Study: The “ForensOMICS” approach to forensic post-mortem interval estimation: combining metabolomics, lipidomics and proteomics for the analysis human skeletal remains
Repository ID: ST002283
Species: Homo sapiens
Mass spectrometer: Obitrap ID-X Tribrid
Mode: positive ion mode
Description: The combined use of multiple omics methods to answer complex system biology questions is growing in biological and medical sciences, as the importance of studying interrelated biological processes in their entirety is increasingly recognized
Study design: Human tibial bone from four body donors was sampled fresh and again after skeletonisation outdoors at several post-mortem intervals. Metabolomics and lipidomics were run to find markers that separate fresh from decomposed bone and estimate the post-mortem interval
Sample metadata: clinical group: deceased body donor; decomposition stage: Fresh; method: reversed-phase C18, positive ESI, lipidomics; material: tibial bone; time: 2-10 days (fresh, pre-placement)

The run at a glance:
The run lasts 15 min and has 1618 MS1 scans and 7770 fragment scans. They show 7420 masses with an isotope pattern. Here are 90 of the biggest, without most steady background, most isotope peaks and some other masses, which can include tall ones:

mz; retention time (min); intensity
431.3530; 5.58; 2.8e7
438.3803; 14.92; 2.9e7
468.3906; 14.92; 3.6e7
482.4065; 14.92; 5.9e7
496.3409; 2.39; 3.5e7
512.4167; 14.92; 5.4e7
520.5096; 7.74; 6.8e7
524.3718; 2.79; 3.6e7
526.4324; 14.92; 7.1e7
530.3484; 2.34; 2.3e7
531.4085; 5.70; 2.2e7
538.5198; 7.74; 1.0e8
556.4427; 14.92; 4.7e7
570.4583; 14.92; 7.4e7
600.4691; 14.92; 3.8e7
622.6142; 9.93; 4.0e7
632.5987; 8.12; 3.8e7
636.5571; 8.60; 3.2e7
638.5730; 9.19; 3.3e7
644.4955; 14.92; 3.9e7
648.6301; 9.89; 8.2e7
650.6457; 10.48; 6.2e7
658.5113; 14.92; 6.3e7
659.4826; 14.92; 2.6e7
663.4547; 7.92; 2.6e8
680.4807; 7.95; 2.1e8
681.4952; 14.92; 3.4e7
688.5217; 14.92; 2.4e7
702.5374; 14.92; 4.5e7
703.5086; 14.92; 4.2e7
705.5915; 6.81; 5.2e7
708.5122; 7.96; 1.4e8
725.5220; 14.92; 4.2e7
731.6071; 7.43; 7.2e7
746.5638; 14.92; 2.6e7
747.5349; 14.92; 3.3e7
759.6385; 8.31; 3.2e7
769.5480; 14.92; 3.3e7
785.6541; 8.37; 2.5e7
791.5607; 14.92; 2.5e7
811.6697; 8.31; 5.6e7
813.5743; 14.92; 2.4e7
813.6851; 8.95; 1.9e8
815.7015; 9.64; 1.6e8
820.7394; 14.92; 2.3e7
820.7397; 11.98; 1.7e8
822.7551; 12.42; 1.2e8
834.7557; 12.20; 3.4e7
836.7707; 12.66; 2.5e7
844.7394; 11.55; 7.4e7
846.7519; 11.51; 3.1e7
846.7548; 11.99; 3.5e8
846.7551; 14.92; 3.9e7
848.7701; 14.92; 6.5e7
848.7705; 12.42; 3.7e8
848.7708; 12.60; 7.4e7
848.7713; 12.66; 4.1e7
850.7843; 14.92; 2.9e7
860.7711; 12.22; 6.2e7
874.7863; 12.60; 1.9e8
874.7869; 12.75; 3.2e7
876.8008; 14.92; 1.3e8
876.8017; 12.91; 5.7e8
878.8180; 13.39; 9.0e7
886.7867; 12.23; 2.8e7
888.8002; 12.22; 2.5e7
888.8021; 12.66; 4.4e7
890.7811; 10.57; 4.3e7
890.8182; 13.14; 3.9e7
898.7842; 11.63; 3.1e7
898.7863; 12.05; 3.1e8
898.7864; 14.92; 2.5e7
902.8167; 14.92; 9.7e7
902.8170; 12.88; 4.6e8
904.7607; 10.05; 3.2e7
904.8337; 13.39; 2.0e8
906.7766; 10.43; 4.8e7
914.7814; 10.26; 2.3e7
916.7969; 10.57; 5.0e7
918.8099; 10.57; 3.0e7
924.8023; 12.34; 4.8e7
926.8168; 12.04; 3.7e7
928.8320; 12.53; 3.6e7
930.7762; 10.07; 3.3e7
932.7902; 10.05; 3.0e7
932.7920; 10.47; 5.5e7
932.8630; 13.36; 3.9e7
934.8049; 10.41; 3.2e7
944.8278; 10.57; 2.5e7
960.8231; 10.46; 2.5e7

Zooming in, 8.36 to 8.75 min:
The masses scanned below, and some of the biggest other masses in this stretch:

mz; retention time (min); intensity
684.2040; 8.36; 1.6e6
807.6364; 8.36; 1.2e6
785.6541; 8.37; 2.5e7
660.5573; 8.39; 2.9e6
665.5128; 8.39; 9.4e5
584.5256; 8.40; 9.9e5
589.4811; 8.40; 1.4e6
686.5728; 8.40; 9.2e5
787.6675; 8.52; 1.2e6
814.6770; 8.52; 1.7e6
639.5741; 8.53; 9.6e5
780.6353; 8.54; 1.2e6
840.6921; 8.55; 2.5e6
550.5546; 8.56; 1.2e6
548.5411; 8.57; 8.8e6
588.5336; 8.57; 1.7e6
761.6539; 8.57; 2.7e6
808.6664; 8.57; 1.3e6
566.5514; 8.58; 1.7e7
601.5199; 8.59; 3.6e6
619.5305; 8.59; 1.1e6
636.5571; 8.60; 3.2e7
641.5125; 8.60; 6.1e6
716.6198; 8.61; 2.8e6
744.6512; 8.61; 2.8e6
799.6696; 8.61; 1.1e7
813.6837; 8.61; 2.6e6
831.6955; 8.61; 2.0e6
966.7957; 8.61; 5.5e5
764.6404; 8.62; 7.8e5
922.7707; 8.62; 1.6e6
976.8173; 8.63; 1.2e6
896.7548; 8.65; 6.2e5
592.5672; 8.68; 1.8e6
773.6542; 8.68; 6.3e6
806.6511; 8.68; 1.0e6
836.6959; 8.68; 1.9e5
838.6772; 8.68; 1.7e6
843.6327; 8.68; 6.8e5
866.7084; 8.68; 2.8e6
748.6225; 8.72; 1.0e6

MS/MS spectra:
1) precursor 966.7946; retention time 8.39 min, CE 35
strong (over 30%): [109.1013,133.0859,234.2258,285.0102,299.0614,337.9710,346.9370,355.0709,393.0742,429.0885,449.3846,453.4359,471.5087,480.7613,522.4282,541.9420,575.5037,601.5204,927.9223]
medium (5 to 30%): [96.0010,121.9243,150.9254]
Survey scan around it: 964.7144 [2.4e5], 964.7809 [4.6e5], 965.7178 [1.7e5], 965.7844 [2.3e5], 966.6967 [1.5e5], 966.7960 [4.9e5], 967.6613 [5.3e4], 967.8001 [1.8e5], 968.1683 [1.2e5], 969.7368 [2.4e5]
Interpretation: By mass alone: 109.1013 C8H13+.

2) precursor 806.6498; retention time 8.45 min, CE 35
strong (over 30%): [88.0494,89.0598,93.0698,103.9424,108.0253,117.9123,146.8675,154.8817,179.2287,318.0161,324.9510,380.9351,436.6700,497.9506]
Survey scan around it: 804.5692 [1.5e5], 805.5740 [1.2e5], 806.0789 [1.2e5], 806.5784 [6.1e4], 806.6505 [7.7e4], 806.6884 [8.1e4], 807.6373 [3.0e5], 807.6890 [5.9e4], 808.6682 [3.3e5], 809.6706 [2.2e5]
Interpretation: Best ion formula, uncertain: C48H88NO8+. A better scan would help confirm this. Some main peaks are unassigned, so the spectrum may be mixed. The spectrum may be mixed.

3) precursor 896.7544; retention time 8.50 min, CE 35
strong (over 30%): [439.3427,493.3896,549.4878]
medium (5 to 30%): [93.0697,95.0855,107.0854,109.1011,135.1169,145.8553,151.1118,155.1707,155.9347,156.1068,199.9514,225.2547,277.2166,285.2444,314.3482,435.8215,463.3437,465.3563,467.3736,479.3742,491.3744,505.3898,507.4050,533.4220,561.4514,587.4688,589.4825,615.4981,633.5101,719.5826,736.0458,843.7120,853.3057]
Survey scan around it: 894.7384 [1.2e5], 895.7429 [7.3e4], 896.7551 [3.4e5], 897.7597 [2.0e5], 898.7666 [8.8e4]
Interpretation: By mass alone: 151.1118 C10H15O+, 135.1169 C10H15+, 109.1011 C8H13+, 107.0854 C8H11+, 95.0855 C7H11+, 93.0697 C7H9+.

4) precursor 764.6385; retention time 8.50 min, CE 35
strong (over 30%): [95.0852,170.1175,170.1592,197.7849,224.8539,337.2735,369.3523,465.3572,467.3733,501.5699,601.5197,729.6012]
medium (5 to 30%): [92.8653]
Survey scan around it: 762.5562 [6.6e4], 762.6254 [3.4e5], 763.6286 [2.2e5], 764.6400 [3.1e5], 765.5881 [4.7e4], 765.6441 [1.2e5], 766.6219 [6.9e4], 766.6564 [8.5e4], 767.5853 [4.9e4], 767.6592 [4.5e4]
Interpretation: Ion C46H86NO7+, likely [M+H]+ of C46H85NO7; structure open. Estimated probability 0.77. Class: Glycerolipids. A better scan would help confirm this.
Annotated peaks: 729.6012 C46H81O6+ (loss of H2O + NH3); 601.5197 C39H69O4+; 467.3733 C28H51O5+; 465.3572 C28H49O5+; 369.3523 C27H45+; 337.2735 C21H37O3+; 170.1175 C9H16NO2+; 95.0852 C7H11+
Chance of each structure for C46H85NO7 [M+H]+: 6% CCCCCCCCC=CCCCCCCCC(=O)OC(COC(=O)CCCCCCCCCCCCCCC)COC(=O)CCCCCCCC(N)=O (in silico); 4% CCCCCCCCC=CCCCCCCCC(=O)OCC(COC(=O)CCCCCCCCCCCCCCC)OC(=O)CCCCCCCC(N)=O (in silico); 3% CCCCCCCCC=CCCCCCCCC(=O)OCC(COC(=O)CCCCCCCC(N)=O)OC(=O)CCCCCCCCCCCCCCC (in silico); 87% not listed

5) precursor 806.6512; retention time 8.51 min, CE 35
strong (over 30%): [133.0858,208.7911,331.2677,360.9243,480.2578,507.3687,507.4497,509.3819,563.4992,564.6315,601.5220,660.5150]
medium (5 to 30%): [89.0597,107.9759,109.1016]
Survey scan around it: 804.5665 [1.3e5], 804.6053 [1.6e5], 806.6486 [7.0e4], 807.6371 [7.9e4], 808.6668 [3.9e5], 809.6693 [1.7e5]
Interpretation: Best ion formula, uncertain: C48H88NO8+.

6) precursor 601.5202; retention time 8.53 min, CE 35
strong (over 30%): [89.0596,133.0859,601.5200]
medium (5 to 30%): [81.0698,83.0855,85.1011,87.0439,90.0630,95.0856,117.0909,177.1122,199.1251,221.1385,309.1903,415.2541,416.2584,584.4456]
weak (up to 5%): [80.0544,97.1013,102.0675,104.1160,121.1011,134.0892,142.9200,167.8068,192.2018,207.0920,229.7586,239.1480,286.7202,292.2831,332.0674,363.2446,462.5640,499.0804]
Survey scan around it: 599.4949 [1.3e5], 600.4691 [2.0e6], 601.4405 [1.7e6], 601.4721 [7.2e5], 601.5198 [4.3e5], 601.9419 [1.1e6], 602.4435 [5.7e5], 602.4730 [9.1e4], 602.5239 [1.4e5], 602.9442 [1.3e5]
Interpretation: Best ion formula, uncertain: C39H69O4+. Another ion of the same compound would help confirm this. Estimated probability 0.88. The spectrum may be mixed.
Annotated peaks: 601.5200 C39H69O4+ (precursor); 117.0909 C6H13O2+; 95.0856 C7H11+; 87.0439 C4H7O2+; 85.1011 C6H13+; 83.0855 C6H11+; 81.0698 C6H9+

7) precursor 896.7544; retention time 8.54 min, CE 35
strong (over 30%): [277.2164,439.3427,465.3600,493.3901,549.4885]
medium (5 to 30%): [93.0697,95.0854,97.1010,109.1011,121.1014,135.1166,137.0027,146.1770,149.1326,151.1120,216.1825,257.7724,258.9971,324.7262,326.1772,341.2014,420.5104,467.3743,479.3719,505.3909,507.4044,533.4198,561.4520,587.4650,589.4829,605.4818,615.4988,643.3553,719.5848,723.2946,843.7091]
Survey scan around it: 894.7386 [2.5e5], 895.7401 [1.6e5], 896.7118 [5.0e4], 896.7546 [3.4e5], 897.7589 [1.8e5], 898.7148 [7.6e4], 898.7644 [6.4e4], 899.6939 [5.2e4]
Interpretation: By mass alone: 151.1120 C10H15O+, 149.1326 C11H17+, 135.1166 C10H15+, 121.1014 C9H13+, 109.1011 C8H13+, 97.1010 C7H13+, 95.0854 C7H11+, 93.0697 C7H9+.

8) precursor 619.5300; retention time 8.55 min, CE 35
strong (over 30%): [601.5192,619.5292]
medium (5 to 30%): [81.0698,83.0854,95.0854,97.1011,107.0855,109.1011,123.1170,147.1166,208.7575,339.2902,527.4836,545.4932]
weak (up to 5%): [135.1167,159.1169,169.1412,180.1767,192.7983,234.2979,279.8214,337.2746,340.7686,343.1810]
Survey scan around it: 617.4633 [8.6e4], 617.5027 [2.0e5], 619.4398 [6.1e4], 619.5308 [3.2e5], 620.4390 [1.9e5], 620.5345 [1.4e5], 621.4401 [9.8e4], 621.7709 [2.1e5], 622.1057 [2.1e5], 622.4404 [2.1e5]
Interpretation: Best ion formula, uncertain: C39H71O5+.
Annotated peaks: 619.5292 C39H71O5+ (precursor); 601.5192 C39H69O4+ (loss of H2O); 545.4932 C36H65O3+ (loss of C3H6O2); 527.4836 C36H63O2+ (loss of C3H8O3); 339.2902 C21H39O3+; 337.2746 C21H37O3+; 159.1169 C12H15+; 147.1166 C11H15+; 135.1167 C10H15+; 123.1170 C9H15+; 109.1011 C8H13+; 107.0855 C8H11+; 97.1011 C7H13+; 95.0854 C7H11+; 83.0854 C6H11+; 81.0698 C6H9+

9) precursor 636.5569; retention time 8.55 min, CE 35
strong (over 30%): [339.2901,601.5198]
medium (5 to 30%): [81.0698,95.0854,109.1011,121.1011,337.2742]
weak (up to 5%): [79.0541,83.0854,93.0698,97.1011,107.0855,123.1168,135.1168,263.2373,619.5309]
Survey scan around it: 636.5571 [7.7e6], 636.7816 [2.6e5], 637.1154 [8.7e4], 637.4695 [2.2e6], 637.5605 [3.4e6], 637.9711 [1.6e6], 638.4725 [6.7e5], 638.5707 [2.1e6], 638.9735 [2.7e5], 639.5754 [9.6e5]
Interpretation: Elutes with scan 8, and the two masses fit one molecule, C39H70O5, as [M+H]+ there and [M+NH4]+ here. Level 3: DG 18:1_18:2 | C39H70O5 | [M+NH4]+. Chain lengths come from the fragments; sn-positions and double-bond positions are open.
Annotated peaks: 601.5198 C39H69O4+ (loss of H2O + NH3); 339.2901 C21H39O3+; 337.2742 C21H37O3+; 121.1011 C9H13+; 109.1011 C8H13+; 97.1011 C7H13+; 95.0854 C7H11+; 83.0854 C6H11+; 81.0698 C6H9+

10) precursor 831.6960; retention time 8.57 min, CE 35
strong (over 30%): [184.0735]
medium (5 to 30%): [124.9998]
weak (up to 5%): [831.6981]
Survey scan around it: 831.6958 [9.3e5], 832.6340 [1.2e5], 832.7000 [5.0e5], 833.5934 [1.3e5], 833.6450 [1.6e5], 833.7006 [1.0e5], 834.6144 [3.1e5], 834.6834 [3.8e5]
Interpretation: Ion C47H96N2O7P+, likely [M+H]+ of C47H95N2O7P; structure open. Estimated probability 0.82.
Annotated peaks: 831.6981 C47H96N2O7P+ (precursor); 184.0735 C5H15NO4P+; 124.9998 C2H6O4P+

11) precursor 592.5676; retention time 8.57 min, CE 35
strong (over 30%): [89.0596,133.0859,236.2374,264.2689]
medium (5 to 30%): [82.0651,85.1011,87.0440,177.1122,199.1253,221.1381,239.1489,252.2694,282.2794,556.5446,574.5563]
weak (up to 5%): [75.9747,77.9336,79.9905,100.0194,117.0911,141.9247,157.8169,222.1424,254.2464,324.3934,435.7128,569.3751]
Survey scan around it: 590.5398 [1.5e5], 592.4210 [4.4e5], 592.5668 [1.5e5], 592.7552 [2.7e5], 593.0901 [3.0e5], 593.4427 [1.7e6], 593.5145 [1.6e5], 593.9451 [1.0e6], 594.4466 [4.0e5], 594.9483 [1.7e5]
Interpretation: Tentatively the lipid Cer 38:2;O2 (C38H73NO3, [M+H]+). Estimated probability 0.96. The spectrum may be mixed.
Annotated peaks: 574.5563 C38H72NO2+ (loss of H2O); 556.5446 C38H70NO+ (loss of 2 H2O); 282.2794 C18H36NO+; 264.2689 C18H34N+; 252.2694 C17H34N+; 236.2374 C16H30N+; 117.0911 C6H13O2+; 87.0440 C4H7O2+; 85.1011 C6H13+; 82.0651 C5H8N+

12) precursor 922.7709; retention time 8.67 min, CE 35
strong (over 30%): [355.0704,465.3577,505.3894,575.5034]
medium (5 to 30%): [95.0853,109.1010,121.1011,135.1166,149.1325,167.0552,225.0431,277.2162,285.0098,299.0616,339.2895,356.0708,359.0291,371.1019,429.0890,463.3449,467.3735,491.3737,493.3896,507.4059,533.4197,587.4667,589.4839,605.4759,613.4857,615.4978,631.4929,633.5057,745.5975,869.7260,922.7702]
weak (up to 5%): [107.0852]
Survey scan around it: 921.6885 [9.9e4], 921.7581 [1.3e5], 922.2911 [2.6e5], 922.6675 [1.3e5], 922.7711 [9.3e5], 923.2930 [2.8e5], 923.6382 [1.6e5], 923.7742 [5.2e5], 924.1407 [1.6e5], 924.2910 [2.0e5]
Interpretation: By mass alone: 149.1325 C11H17+, 135.1166 C10H15+, 121.1011 C9H13+, 109.1010 C8H13+, 95.0853 C7H11+.

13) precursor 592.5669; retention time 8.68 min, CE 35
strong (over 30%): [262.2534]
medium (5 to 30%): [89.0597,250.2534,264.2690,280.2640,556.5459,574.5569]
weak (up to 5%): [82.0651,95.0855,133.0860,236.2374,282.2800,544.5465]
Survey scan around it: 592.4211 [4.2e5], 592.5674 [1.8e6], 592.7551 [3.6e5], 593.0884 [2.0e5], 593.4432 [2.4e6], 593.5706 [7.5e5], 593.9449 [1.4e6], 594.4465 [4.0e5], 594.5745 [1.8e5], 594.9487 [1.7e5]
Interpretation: Tentatively the lipid Cer 38:2;O2 (C38H73NO3, [M+H]+). Estimated probability 0.69.
Annotated peaks: 574.5569 C38H72NO2+ (loss of H2O); 556.5459 C38H70NO+ (loss of 2 H2O); 280.2640 C18H34NO+; 264.2690 C18H34N+; 262.2534 C18H32N+; 250.2534 C17H32N+; 236.2374 C16H30N+

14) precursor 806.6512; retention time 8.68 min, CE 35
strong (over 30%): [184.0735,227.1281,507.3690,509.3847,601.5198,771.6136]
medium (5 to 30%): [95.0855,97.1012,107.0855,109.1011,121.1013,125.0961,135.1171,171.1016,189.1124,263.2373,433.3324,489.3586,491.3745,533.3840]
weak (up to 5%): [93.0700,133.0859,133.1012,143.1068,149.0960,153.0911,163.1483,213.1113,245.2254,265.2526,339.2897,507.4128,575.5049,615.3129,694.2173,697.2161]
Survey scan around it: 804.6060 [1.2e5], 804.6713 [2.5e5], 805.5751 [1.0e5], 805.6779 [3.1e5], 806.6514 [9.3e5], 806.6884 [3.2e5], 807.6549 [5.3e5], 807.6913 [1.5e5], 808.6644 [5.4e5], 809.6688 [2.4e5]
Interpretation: Neutral losses: H2O + NH3 to 771.6136. By mass alone: 171.1016 C9H15O3+, 135.1171 C10H15+, 125.0961 C8H13O+, 121.1013 C9H13+, 109.1011 C8H13+, 107.0855 C8H11+, 97.1012 C7H13+, 95.0855 C7H11+.

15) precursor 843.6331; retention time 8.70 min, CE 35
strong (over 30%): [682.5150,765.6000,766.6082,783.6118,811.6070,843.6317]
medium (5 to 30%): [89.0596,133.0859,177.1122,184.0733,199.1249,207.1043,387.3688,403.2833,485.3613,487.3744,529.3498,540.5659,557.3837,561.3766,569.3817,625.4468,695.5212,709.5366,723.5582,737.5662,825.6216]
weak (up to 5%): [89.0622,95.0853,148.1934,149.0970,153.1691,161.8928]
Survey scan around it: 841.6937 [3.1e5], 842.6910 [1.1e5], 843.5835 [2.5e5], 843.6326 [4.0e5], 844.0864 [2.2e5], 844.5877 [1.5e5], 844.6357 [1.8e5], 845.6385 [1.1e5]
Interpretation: Best ion formula, uncertain: C49H88NaO9+. A better scan would help confirm this. Estimated probability 0.86. The spectrum may be mixed.
Annotated peaks: 843.6317 C49H88NaO9+ (precursor); 825.6216 C49H86NaO8+ (loss of H2O); 811.6070 C48H84NaO8+ (loss of CH4O); 783.6118 C47H84NaO7+ (loss of C2H4O2); 737.5662 C45H78NaO6+; 723.5582 C46H75O6+; 709.5366 C43H74NaO6+; 695.5212 C42H72NaO6+; 682.5150 C41H71NaO6+•; 569.3817 C33H54NaO6+; 529.3498 C30H50NaO6+; 487.3744 C29H52NaO4+; 149.0970 C10H13O+; 95.0853 C7H11+

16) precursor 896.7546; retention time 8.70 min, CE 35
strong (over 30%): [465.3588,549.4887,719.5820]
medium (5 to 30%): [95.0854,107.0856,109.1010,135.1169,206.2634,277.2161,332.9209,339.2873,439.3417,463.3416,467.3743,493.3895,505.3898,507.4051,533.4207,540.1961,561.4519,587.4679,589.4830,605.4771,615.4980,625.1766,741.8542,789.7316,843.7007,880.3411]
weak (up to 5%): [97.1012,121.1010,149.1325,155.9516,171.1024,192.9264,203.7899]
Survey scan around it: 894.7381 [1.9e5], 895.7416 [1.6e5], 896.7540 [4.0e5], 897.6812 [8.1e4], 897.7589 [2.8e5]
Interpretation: By mass alone: 135.1169 C10H15+, 109.1010 C8H13+, 107.0856 C8H11+, 95.0854 C7H11+.

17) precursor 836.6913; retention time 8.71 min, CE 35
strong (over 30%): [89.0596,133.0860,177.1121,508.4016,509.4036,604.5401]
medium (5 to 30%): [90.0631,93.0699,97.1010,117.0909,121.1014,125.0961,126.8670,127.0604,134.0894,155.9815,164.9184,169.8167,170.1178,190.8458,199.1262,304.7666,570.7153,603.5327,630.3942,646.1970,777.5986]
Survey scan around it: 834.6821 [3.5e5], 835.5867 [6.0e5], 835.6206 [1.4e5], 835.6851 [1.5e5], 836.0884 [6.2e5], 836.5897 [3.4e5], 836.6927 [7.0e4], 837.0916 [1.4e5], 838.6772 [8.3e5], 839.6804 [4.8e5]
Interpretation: By mass alone: 170.1178 C9H16NO2+, 125.0961 C8H13O+, 121.1014 C9H13+, 117.0909 C6H13O2+, 97.1010 C7H13+, 93.0699 C7H9+, 89.0596 C4H9O2+. Possible markers: 89.0596 (polyethylene glycol unit). The spectrum may be mixed.

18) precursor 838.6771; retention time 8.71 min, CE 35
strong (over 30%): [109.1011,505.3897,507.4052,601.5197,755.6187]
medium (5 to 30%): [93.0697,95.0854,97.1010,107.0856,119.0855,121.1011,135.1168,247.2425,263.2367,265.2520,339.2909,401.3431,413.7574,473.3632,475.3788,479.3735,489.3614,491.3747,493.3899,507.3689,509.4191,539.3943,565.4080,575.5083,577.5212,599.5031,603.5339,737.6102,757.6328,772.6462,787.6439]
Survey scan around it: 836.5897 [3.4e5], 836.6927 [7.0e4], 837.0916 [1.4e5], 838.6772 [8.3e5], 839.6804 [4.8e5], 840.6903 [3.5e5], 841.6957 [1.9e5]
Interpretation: The ion is C49H92NO9+. Estimated probability 0.91. Class: Glycerolipids. A better scan would help confirm this.
Annotated peaks: 772.6462 C48H86NO6+; 757.6328 C48H85O6+; 755.6187 C48H83O6+; 737.6102 C48H81O5+; 603.5339 C39H71O4+; 601.5197 C39H69O4+; 577.5212 C37H69O4+; 565.4080 C33H57O7+; 539.3943 C31H55O7+; 509.4191 C31H57O5+; 507.4052 C31H55O5+; 507.3689 C30H51O6+; 505.3897 C31H53O5+; 493.3899 C30H53O5+; 491.3747 C30H51O5+; 479.3735 C29H51O5+; 475.3788 C30H51O4+; 265.2520 C18H33O+; 263.2367 C18H31O+; 247.2425 C18H31+; 135.1168 C10H15+; 121.1011 C9H13+; 119.0855 C9H11+; 109.1011 C8H13+; 107.0856 C8H11+; 97.1010 C7H13+; 95.0854 C7H11+; 93.0697 C7H9+

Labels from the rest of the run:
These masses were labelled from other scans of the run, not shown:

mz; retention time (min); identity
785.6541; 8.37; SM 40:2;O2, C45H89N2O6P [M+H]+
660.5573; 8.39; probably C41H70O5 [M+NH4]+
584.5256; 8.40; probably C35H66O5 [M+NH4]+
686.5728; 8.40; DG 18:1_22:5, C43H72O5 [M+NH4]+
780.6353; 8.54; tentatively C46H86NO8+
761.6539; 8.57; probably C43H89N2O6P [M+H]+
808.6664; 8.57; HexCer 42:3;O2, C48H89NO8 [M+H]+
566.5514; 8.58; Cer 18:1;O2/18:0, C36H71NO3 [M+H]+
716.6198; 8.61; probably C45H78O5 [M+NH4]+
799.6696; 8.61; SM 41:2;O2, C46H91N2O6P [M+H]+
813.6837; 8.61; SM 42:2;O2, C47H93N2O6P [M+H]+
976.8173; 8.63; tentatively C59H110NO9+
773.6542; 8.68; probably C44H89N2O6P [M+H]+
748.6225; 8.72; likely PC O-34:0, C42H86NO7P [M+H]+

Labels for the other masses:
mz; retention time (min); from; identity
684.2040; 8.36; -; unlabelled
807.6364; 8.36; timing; probably [M+Na]+ of the molecule that gives 785.6541 (SM 40:2;O2)
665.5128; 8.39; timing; probably [M+Na]+ of the molecule that gives 660.5573 (C41H70O5)
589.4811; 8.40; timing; probably [M+Na]+ of the molecule that gives 584.5256 (C35H66O5)
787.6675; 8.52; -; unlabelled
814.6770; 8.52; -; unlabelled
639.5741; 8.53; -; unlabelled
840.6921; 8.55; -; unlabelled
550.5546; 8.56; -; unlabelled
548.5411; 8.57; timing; probably [M+H-H2O]+ of the molecule that gives 566.5514 (Cer 18:1;O2/18:0)
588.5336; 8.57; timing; probably [M+Na]+ of the molecule that gives 566.5514 (Cer 18:1;O2/18:0)
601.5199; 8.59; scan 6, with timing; C39H69O4+, probably an in-source fragment of the molecule that gives 636.5571 (DG 18:1_18:2)
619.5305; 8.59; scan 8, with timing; probably [M+H]+ of the molecule that gives 636.5571 (DG 18:1_18:2)
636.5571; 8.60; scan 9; DG 18:1_18:2, C39H70O5 [M+NH4]+
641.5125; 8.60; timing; probably [M+Na]+ of the molecule that gives 636.5571 (DG 18:1_18:2)
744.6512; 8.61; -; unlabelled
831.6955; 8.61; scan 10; probably C47H95N2O7P [M+H]+
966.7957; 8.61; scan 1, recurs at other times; unlabelled (perhaps background, or a peak's tail)
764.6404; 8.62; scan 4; probably C46H85NO7 [M+H]+
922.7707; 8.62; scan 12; unlabelled
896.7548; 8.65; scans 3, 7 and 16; unlabelled
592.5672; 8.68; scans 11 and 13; tentatively Cer 38:2;O2, C38H73NO3 [M+H]+ (the spectrum may be mixed)
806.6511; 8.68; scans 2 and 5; tentatively C48H88NO8+ (the spectrum may be mixed)
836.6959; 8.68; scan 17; unlabelled
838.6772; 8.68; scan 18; probably C49H92NO9+
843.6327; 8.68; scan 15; tentatively C49H88NaO9+ (the spectrum may be mixed)
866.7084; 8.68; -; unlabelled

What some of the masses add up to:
- At 8.37 min, 2 masses probably come from one molecule, SM 40:2;O2 (C45H89N2O6P): 785.6541 [M+H]+ and 807.6364 [M+Na]+.
- At 8.39 min, 2 masses probably come from one molecule, C41H70O5: 660.5573 [M+NH4]+ and 665.5128 [M+Na]+.
- At 8.40 min, 2 masses probably come from one molecule, C35H66O5: 584.5256 [M+NH4]+ and 589.4811 [M+Na]+.
- At 8.58 min, 3 masses probably come from one molecule, Cer 18:1;O2/18:0 (C36H71NO3): 566.5514 [M+H]+, 588.5336 [M+Na]+ and 548.5411 [M+H-H2O]+.
- At 8.60 min, 4 masses probably come from one molecule, DG 18:1_18:2 (C39H70O5): 636.5571 [M+NH4]+, 619.5305 [M+H]+, 641.5125 [M+Na]+ and 601.5199 fragment.